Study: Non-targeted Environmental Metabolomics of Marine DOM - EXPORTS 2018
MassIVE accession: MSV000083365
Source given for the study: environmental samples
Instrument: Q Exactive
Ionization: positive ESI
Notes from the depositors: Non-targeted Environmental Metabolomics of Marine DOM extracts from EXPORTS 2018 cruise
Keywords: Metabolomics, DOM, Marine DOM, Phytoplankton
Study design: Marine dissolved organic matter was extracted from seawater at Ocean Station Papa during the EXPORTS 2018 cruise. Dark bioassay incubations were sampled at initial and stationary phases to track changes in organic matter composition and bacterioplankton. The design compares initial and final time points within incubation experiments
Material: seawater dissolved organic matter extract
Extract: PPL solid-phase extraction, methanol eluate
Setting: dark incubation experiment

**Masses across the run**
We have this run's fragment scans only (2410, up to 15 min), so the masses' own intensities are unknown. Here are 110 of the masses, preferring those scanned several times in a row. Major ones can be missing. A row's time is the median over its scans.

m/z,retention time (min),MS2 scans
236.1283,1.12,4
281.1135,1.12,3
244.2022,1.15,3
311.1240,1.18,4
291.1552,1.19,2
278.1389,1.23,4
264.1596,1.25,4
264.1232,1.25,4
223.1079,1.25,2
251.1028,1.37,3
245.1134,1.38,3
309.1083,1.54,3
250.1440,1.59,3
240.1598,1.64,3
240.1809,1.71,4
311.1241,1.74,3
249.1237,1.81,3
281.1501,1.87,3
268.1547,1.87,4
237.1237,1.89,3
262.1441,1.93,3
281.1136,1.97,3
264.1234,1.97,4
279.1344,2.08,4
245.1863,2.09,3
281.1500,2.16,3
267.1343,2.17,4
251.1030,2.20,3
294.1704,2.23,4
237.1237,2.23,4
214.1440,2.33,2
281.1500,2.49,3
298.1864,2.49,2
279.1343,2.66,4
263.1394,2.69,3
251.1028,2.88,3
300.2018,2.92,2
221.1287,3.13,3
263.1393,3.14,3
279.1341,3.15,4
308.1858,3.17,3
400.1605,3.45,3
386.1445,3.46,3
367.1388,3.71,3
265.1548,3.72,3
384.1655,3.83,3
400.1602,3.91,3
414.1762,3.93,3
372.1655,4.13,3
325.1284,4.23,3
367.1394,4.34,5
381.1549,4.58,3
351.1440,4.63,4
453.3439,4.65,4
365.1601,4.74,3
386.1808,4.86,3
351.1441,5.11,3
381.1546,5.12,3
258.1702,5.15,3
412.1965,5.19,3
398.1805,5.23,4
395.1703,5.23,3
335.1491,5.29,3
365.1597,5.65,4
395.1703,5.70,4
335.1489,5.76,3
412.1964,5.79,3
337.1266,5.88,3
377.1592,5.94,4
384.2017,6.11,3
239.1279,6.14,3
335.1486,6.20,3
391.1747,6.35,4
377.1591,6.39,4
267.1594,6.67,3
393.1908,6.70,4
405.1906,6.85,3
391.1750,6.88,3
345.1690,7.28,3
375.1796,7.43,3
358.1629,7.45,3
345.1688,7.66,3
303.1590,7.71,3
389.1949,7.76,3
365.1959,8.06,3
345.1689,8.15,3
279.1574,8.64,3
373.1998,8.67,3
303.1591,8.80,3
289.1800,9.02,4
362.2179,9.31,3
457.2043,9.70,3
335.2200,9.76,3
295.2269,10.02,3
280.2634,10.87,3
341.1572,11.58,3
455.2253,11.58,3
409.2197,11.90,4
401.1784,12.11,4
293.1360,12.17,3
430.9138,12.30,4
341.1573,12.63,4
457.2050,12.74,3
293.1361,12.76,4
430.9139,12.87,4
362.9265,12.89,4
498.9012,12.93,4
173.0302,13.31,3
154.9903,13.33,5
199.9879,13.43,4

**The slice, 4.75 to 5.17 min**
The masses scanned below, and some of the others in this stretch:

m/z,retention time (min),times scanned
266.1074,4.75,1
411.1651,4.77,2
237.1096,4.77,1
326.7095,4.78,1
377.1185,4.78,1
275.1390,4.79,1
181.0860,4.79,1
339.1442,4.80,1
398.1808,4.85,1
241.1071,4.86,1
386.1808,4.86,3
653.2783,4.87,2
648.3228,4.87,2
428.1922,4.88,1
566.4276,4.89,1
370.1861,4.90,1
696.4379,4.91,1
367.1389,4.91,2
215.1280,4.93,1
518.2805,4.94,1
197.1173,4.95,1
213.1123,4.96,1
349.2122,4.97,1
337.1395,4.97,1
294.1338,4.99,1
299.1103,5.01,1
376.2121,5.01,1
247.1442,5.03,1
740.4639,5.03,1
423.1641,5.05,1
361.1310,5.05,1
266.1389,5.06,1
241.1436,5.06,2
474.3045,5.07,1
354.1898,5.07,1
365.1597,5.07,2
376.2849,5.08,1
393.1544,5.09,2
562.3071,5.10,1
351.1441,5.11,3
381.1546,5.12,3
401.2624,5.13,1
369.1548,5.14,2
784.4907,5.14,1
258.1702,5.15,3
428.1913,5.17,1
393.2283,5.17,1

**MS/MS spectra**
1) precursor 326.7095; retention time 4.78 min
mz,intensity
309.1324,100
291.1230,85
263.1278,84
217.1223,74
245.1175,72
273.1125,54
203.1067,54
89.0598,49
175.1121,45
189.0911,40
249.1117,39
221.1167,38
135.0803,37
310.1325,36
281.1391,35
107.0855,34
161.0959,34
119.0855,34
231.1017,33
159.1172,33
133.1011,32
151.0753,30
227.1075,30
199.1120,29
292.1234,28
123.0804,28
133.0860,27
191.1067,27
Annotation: By mass alone: 119.0855 C9H11+, 107.0855 C8H11+, 89.0598 C4H9O2+. Often a marker: 89.0598 (polyethylene glycol unit); isomers are possible. Formula: undetermined. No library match.

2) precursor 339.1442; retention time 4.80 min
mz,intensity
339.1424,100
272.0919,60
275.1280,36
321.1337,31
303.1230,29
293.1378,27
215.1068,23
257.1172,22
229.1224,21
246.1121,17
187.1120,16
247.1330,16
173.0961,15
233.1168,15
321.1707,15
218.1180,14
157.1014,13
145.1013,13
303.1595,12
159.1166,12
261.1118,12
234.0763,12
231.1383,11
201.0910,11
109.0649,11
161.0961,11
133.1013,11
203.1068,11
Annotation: Ion C17H23O7+, likely [M+H]+ of C17H22O7; structure open.
Fragment ions:
- 339.1424 precursor
- 321.1337 C17H21O6+ loss of H2O
- 303.1230 C17H19O5+ loss of 2 H2O
- 293.1378 C16H21O5+ loss of CH2O2
- 275.1280 C16H19O4+ loss of CH2O2 + H2O
- 261.1118 C15H17O4+ loss of C2H6O3
- 257.1172 C16H17O3+
- 247.1330 C15H19O3+ loss of C2H4O4
- 233.1168 C14H17O3+
- 231.1383 C15H19O2+
- 229.1224 C15H17O2+
- 215.1068 C14H15O2+
- 203.1068 C13H15O2+
- 201.0910 C13H13O2+
- 187.1120 C13H15O+
- 173.0961 C12H13O+
- 161.0961 C11H13O+
- 159.1166 C12H15+
- 157.1014 C12H13+
- 145.1013 C11H13+
- 133.1013 C10H13+
- 109.0649 C7H9O+

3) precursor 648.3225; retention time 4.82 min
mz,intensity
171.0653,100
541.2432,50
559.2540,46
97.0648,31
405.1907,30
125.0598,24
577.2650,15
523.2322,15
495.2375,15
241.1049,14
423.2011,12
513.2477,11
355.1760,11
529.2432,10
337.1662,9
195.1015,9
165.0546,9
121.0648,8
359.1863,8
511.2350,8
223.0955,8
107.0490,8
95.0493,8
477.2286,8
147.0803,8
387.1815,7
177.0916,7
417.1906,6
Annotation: By mass alone: 171.0653 C8H11O4+, 125.0598 C7H9O2+, 121.0648 C8H9O+, 107.0490 C7H7O+, 97.0648 C6H9O+, 95.0493 C6H7O+. Formula: undetermined. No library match.

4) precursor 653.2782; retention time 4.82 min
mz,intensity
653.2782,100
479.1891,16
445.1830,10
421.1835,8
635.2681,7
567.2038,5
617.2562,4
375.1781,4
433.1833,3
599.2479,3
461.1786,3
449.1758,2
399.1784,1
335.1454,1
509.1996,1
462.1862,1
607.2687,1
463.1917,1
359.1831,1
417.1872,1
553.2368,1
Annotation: Neutral losses: H2O to 635.2681, 2 H2O to 617.2562, 3 H2O to 599.2479. Formula: undetermined. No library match.

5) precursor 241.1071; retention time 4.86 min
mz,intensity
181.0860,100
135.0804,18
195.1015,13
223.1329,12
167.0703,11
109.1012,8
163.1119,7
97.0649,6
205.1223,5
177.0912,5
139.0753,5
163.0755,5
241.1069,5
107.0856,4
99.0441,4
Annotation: Ion C12H17O5+, likely [M+H]+ of C12H16O5; structure open.
Fragment ions:
- 241.1069 precursor
- 195.1015 C11H15O3+ loss of CH2O2
- 181.0860 C10H13O3+ loss of C2H4O2
- 177.0912 C11H13O2+ loss of CH2O2 + H2O
- 167.0703 C9H11O3+ loss of C3H6O2
- 163.1119 C11H15O+ loss of CH2O4
- 163.0755 C10H11O2+ loss of C2H6O3
- 139.0753 C8H11O2+
- 135.0804 C9H11O+
- 109.1012 C8H13+
- 107.0856 C8H11+
- 99.0441 C5H7O2+
- 97.0649 C6H9O+

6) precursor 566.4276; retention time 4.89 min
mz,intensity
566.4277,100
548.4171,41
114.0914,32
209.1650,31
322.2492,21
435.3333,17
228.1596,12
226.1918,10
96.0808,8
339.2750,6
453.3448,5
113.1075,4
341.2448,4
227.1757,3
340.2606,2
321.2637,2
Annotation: [M+H]+ of C30H55N5O5; best candidate, uncertain: O=C1CCCCCNC(=O)CCCCCNC(=O)CCCCCNC(=O)CCCCCNC(=O)CCCCCN1.
Possible structures for C30H55N5O5 [M+H]+ (probability):
- O=C1CCCCCNC(=O)CCCCCNC(=O)CCCCCNC(=O)CCCCCNC(=O)CCCCCN1, p=0.58
- none of these, p=0.42
Fragment ions:
- 566.4277 precursor
- 548.4171 C30H54N5O4+ loss of H2O
- 453.3448 C24H45N4O4+
- 435.3333 C24H43N4O3+
- 341.2448 C18H33N2O4+
- 340.2606 C18H34N3O3+
- 339.2750 C18H35N4O2+
- 322.2492 C18H32N3O2+
- 321.2637 C17H37O5+
- 228.1596 C12H22NO3+
- 227.1757 C12H23N2O2+
- 226.1918 C12H24N3O+
- 209.1650 C12H21N2O+
- 114.0914 C6H12NO+
- 113.1075 C6H13N2+
- 96.0808 C6H10N+

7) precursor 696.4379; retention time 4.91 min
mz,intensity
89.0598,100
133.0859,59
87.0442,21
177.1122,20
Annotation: [M+NH4]+ of C30H62O16, probably HO-PEG15-OH, OCCOCCOCCOCCOCCOCCOCCOCCOCCOCCOCCOCCOCCOCCOCCO.
Possible structures for C30H62O16 [M+NH4]+ (probability):
- HO-PEG15-OH, OCCOCCOCCOCCOCCOCCOCCOCCOCCOCCOCCOCCOCCOCCOCCO, p=0.89
- none of these, p=0.11
Fragment ions:
- 177.1122 C8H17O4+ (*CCOCCOCCOCCO)
- 133.0859 C6H13O3+ (*CCOCCOCCO)
- 89.0598 C4H9O2+ (*CCOCCO)
- 87.0442 C4H7O2+

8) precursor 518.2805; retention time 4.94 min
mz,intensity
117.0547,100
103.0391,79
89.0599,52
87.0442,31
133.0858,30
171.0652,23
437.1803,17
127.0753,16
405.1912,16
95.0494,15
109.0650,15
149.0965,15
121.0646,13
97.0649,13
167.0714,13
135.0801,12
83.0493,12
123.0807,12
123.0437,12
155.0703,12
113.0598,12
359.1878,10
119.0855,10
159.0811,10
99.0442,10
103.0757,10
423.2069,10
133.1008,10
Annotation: [M+NH4]+ of C21H40O13; best candidate, uncertain: COC(=O)COCCOCCOCCOCCOCCOCCOCCOCCOCC(=O)O. A better scan would help confirm this.
Possible structures for C21H40O13 [M+NH4]+ (probability):
- COC(=O)COCCOCCOCCOCCOCCOCCOCCOCCOCC(=O)O, p=0.57
- none of these, p=0.43
Fragment ions:
- 171.0652 C8H11O4+
- 167.0714 C9H11O3+
- 159.0811 C11H11O+
- 155.0703 C8H11O3+
- 149.0965 C10H13O+
- 135.0801 C9H11O+
- 133.1008 C10H13+
- 133.0858 C6H13O3+
- 127.0753 C7H11O2+
- 123.0437 C7H7O2+
- 121.0646 C8H9O+
- 119.0855 C9H11+
- 117.0547 C5H9O3+
- 113.0598 C6H9O2+
- 109.0650 C7H9O+
- 103.0757 C5H11O2+
- 103.0391 C4H7O3+
- 99.0442 C5H7O2+
- 97.0649 C6H9O+
- 95.0494 C6H7O+
- 89.0599 C4H9O2+
- 87.0442 C4H7O2+
- 83.0493 C5H7O+

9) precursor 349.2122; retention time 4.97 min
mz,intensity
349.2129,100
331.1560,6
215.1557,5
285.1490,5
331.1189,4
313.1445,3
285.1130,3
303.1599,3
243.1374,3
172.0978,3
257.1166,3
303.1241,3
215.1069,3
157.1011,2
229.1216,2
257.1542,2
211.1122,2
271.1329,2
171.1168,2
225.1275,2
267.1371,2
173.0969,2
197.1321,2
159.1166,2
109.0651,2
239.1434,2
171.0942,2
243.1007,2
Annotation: Reads as calcium adduct ion (CaC13H33N4O4+).

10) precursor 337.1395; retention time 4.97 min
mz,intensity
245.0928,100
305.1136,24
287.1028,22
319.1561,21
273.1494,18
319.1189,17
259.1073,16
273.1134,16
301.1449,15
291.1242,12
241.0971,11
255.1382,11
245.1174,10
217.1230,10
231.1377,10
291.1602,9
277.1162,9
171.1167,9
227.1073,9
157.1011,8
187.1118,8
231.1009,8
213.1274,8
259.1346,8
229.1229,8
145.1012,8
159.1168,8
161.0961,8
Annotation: Neutral losses: CH4O to 305.1136. By mass alone: 171.1167 C13H15+, 159.1168 C12H15+, 157.1011 C12H13+, 145.1012 C11H13+. Candidate ion formulas, none certain: C16H21N2O6+ 0.20. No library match.

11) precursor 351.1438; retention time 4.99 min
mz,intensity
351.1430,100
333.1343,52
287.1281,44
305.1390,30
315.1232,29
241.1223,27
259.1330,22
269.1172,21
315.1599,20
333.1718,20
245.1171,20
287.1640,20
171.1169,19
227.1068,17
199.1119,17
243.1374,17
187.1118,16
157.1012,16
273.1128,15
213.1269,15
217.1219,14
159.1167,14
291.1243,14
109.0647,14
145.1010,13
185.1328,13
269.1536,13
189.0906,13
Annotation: Ion formula C18H23O7+; adduct and structure open.
Fragment ions:
- 351.1430 precursor
- 333.1343 C18H21O6+ loss of H2O
- 315.1232 C18H19O5+ loss of 2 H2O
- 305.1390 C17H21O5+ loss of CH2O2
- 287.1281 C17H19O4+ loss of CH2O2 + H2O
- 273.1128 C16H17O4+ loss of C2H6O3
- 269.1172 C17H17O3+
- 259.1330 C16H19O3+ loss of C2H4O4
- 245.1171 C15H17O3+
- 243.1374 C16H19O2+
- 241.1223 C16H17O2+
- 227.1068 C15H15O2+
- 217.1219 C14H17O2+
- 213.1269 C15H17O+
- 199.1119 C14H15O+
- 189.0906 C12H13O2+
- 187.1118 C13H15O+
- 185.1328 C14H17+
- 171.1169 C13H15+
- 159.1167 C12H15+
- 157.1012 C12H13+
- 145.1010 C11H13+
- 109.0647 C7H9O+

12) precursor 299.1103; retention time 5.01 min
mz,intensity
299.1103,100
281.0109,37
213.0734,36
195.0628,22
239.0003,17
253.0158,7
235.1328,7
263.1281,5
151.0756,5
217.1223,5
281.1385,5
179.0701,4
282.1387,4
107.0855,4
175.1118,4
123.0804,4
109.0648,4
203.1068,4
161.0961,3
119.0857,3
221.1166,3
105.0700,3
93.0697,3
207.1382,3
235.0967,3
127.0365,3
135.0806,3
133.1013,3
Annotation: Ion formula C12H20NaO7+; adduct and structure open.

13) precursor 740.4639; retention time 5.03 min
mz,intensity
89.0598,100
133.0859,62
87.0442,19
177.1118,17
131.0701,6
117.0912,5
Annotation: [M+NH4]+ of C32H66O17, probably HO-PEG16-OH, OCCOCCOCCOCCOCCOCCOCCOCCOCCOCCOCCOCCOCCOCCOCCOCCO.
Possible structures for C32H66O17 [M+NH4]+ (probability):
- HO-PEG16-OH, OCCOCCOCCOCCOCCOCCOCCOCCOCCOCCOCCOCCOCCOCCOCCOCCO, p=0.83
- none of these, p=0.17
Fragment ions:
- 177.1118 C8H17O4+ (*CCOCCOCCOCCO)
- 133.0859 C6H13O3+ (*CCOCCOCCO)
- 131.0701 C6H11O3+
- 117.0912 C6H13O2+
- 89.0598 C4H9O2+ (*CCOCCO)
- 87.0442 C4H7O2+

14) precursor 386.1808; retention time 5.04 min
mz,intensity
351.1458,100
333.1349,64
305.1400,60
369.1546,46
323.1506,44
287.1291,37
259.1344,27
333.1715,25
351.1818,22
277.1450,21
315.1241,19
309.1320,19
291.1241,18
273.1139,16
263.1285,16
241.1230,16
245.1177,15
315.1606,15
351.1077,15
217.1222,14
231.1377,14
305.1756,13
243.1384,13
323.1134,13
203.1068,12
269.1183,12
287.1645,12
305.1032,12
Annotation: Ion C18H28NO8+, likely [M+NH4]+ of C18H24O8; structure open.

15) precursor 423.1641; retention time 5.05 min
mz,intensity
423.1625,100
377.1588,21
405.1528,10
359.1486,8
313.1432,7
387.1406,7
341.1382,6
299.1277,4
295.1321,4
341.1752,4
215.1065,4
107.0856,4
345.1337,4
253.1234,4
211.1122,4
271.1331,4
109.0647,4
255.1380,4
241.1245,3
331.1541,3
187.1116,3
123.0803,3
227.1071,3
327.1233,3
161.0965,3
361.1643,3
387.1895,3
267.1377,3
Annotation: Neutral losses: H2O to 405.1528, CH2O2 to 377.1588, CH2O2 + H2O to 359.1486. By mass alone: 109.0647 C7H9O+, 107.0856 C8H11+. Formula: undetermined. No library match.

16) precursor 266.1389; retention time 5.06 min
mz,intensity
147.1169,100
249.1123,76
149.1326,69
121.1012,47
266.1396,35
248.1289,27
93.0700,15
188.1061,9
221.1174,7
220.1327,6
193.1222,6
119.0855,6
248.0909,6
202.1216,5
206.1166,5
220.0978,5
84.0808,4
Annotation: Ion formula C14H20NO4+; adduct and structure open.
Fragment ions:
- 266.1396 precursor
- 249.1123 C14H17O4+ loss of NH3
- 248.1289 C14H18NO3+ loss of H2O
- 221.1174 C13H17O3+ loss of CH3NO
- 220.1327 C13H18NO2+ loss of CH2O2
- 220.0978 C12H14NO3+ loss of C2H6O
- 193.1222 C12H17O2+ loss of C2H3NO2
- 149.1326 C11H17+
- 147.1169 C11H15+
- 119.0855 C9H11+
- 93.0700 C7H9+
- 84.0808 C5H10N+

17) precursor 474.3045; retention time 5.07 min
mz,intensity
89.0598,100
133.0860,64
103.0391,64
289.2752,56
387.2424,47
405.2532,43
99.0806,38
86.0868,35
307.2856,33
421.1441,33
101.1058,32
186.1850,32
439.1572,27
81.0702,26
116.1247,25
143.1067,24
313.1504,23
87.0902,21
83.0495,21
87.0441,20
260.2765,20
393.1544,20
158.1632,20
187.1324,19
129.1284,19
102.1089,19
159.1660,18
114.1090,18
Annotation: By mass alone: 143.1067 C8H15O2+, 133.0860 C6H13O3+, 103.0391 C4H7O3+, 99.0806 C6H11O+, 89.0598 C4H9O2+, 87.0441 C4H7O2+, 83.0495 C5H7O+, 81.0702 C6H9+. Often a marker: 133.0860 (polyethylene glycol unit), 89.0598 (polyethylene glycol unit); isomers are possible. Formula: undetermined. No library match.

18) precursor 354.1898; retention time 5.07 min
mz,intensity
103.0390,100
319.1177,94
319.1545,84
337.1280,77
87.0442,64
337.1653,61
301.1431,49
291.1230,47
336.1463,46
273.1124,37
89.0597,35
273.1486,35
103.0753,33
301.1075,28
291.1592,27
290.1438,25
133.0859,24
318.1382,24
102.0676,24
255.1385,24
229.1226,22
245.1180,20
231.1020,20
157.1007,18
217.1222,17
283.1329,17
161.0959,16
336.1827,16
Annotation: By mass alone: 133.0859 C6H13O3+, 103.0753 C5H11O2+, 103.0390 C4H7O3+, 89.0597 C4H9O2+, 87.0442 C4H7O2+. Often a marker: 133.0859 (polyethylene glycol unit), 89.0597 (polyethylene glycol unit); isomers are possible. Formula: undetermined. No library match.

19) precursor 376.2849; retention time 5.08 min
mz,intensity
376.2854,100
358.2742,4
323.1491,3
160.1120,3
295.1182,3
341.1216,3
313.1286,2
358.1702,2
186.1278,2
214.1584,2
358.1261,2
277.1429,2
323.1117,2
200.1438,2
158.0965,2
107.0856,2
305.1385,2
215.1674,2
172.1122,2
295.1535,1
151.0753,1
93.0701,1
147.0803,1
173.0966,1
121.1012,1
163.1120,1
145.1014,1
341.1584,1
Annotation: Ion formula C23H38NO3+; adduct and structure open.
Fragment ions:
- 376.2854 precursor
- 358.2742 C23H36NO2+ loss of H2O
- 215.1674 C15H21N+•
- 214.1584 C15H20N+
- 200.1438 C14H18N+
- 186.1278 C13H16N+
- 173.0966 C12H13O+
- 172.1122 C12H14N+
- 163.1120 C11H15O+
- 160.1120 C11H14N+
- 158.0965 C11H12N+
- 151.0753 C9H11O2+
- 147.0803 C10H11O+
- 145.1014 C11H13+
- 107.0856 C8H11+
- 93.0701 C7H9+

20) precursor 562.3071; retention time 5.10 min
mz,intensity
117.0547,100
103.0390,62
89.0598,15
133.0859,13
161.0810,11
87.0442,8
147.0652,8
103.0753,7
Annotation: [M+NH4]+ of C23H44O14; best candidate, uncertain: COC(=O)COCCOCCOCCOCCOCCOCCOCCOCCOCCOCC(=O)O.
Possible structures for C23H44O14 [M+NH4]+ (probability):
- COC(=O)COCCOCCOCCOCCOCCOCCOCCOCCOCCOCC(=O)O, p=0.62
- none of these, p=0.38
Fragment ions:
- 161.0810 C7H13O4+
- 147.0652 C6H11O4+
- 133.0859 C6H13O3+
- 117.0547 C5H9O3+
- 103.0753 C5H11O2+
- 103.0390 C4H7O3+
- 89.0598 C4H9O2+
- 87.0442 C4H7O2+

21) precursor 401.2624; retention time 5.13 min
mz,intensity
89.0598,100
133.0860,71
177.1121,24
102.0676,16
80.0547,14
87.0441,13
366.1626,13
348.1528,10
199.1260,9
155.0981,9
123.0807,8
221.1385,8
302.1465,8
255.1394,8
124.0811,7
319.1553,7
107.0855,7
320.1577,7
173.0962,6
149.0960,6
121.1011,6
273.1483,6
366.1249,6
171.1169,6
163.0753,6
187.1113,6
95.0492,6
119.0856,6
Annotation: By mass alone: 171.1169 C13H15+, 149.0960 C10H13O+, 133.0860 C6H13O3+, 119.0856 C9H11+, 107.0855 C8H11+, 95.0492 C6H7O+, 89.0598 C4H9O2+, 87.0441 C4H7O2+. Often a marker: 133.0860 (polyethylene glycol unit), 89.0598 (polyethylene glycol unit); isomers are possible. Formula: undetermined. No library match.

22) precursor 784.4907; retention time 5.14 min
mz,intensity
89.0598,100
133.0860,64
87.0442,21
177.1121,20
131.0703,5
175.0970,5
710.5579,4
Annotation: [M+NH4]+ of C34H70O18, probably HO-PEG17-OH, OCCOCCOCCOCCOCCOCCOCCOCCOCCOCCOCCOCCOCCOCCOCCOCCOCCO.
Possible structures for C34H70O18 [M+NH4]+ (probability):
- HO-PEG17-OH, OCCOCCOCCOCCOCCOCCOCCOCCOCCOCCOCCOCCOCCOCCOCCOCCOCCO, p=0.87
- none of these, p=0.13
Fragment ions:
- 177.1121 C8H17O4+ (*CCOCCOCCOCCO)
- 175.0970 C8H15O4+
- 133.0860 C6H13O3+ (*CCOCCOCCO)
- 131.0703 C6H11O3+
- 89.0598 C4H9O2+ (*CCOCCO)
- 87.0442 C4H7O2+

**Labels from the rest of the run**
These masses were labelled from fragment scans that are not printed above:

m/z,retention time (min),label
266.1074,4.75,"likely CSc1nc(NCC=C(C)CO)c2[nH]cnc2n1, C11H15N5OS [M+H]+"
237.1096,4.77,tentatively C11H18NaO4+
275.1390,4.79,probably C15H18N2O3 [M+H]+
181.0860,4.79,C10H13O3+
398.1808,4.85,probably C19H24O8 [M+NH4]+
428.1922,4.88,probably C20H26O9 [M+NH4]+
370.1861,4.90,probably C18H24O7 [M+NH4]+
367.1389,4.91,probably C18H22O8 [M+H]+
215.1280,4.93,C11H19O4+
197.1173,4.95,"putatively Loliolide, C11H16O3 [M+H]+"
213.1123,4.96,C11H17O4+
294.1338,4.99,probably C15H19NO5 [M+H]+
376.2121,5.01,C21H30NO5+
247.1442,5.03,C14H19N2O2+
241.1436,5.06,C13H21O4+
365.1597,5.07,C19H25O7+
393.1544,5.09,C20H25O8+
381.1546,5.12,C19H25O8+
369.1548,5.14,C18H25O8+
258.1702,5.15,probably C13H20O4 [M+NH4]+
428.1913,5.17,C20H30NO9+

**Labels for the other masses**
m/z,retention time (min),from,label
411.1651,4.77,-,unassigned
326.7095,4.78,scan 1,unassigned
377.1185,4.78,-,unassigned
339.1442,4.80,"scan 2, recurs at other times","probably C17H22O7 [M+H]+ (perhaps background, or a peak's tail)"
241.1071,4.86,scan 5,probably C12H16O5 [M+H]+
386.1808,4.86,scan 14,probably C18H24O8 [M+NH4]+
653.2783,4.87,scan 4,unassigned
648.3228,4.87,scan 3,unassigned
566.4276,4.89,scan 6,"tentatively O=C1CCCCCNC(=O)CCCCCNC(=O)CCCCCNC(=O)CCCCCNC(=O)CCCCCN1, C30H55N5O5 [M+H]+, usually a lab contaminant"
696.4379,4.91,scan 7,"likely HO-PEG15-OH, C30H62O16 [M+NH4]+, usually a lab contaminant"
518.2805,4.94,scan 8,"tentatively COC(=O)COCCOCCOCCOCCOCCOCCOCCOCCOCC(=O)O, C21H40O13 [M+NH4]+, usually a lab contaminant"
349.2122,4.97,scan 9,probably a calcium adduct ion
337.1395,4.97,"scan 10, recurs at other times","unassigned (perhaps background, or a peak's tail)"
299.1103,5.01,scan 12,probably C12H20NaO7+
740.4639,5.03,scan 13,"likely HO-PEG16-OH, C32H66O17 [M+NH4]+, usually a lab contaminant"
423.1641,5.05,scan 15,unassigned
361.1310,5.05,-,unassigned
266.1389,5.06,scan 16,C14H20NO4+
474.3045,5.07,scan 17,unassigned
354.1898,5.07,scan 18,unassigned
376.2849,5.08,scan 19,C23H38NO3+
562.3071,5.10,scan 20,"tentatively COC(=O)COCCOCCOCCOCCOCCOCCOCCOCCOCCOCC(=O)O, C23H44O14 [M+NH4]+, usually a lab contaminant"
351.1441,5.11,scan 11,C18H23O7+
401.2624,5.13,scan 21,unassigned
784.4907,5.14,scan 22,"likely HO-PEG17-OH, C34H70O18 [M+NH4]+, usually a lab contaminant"
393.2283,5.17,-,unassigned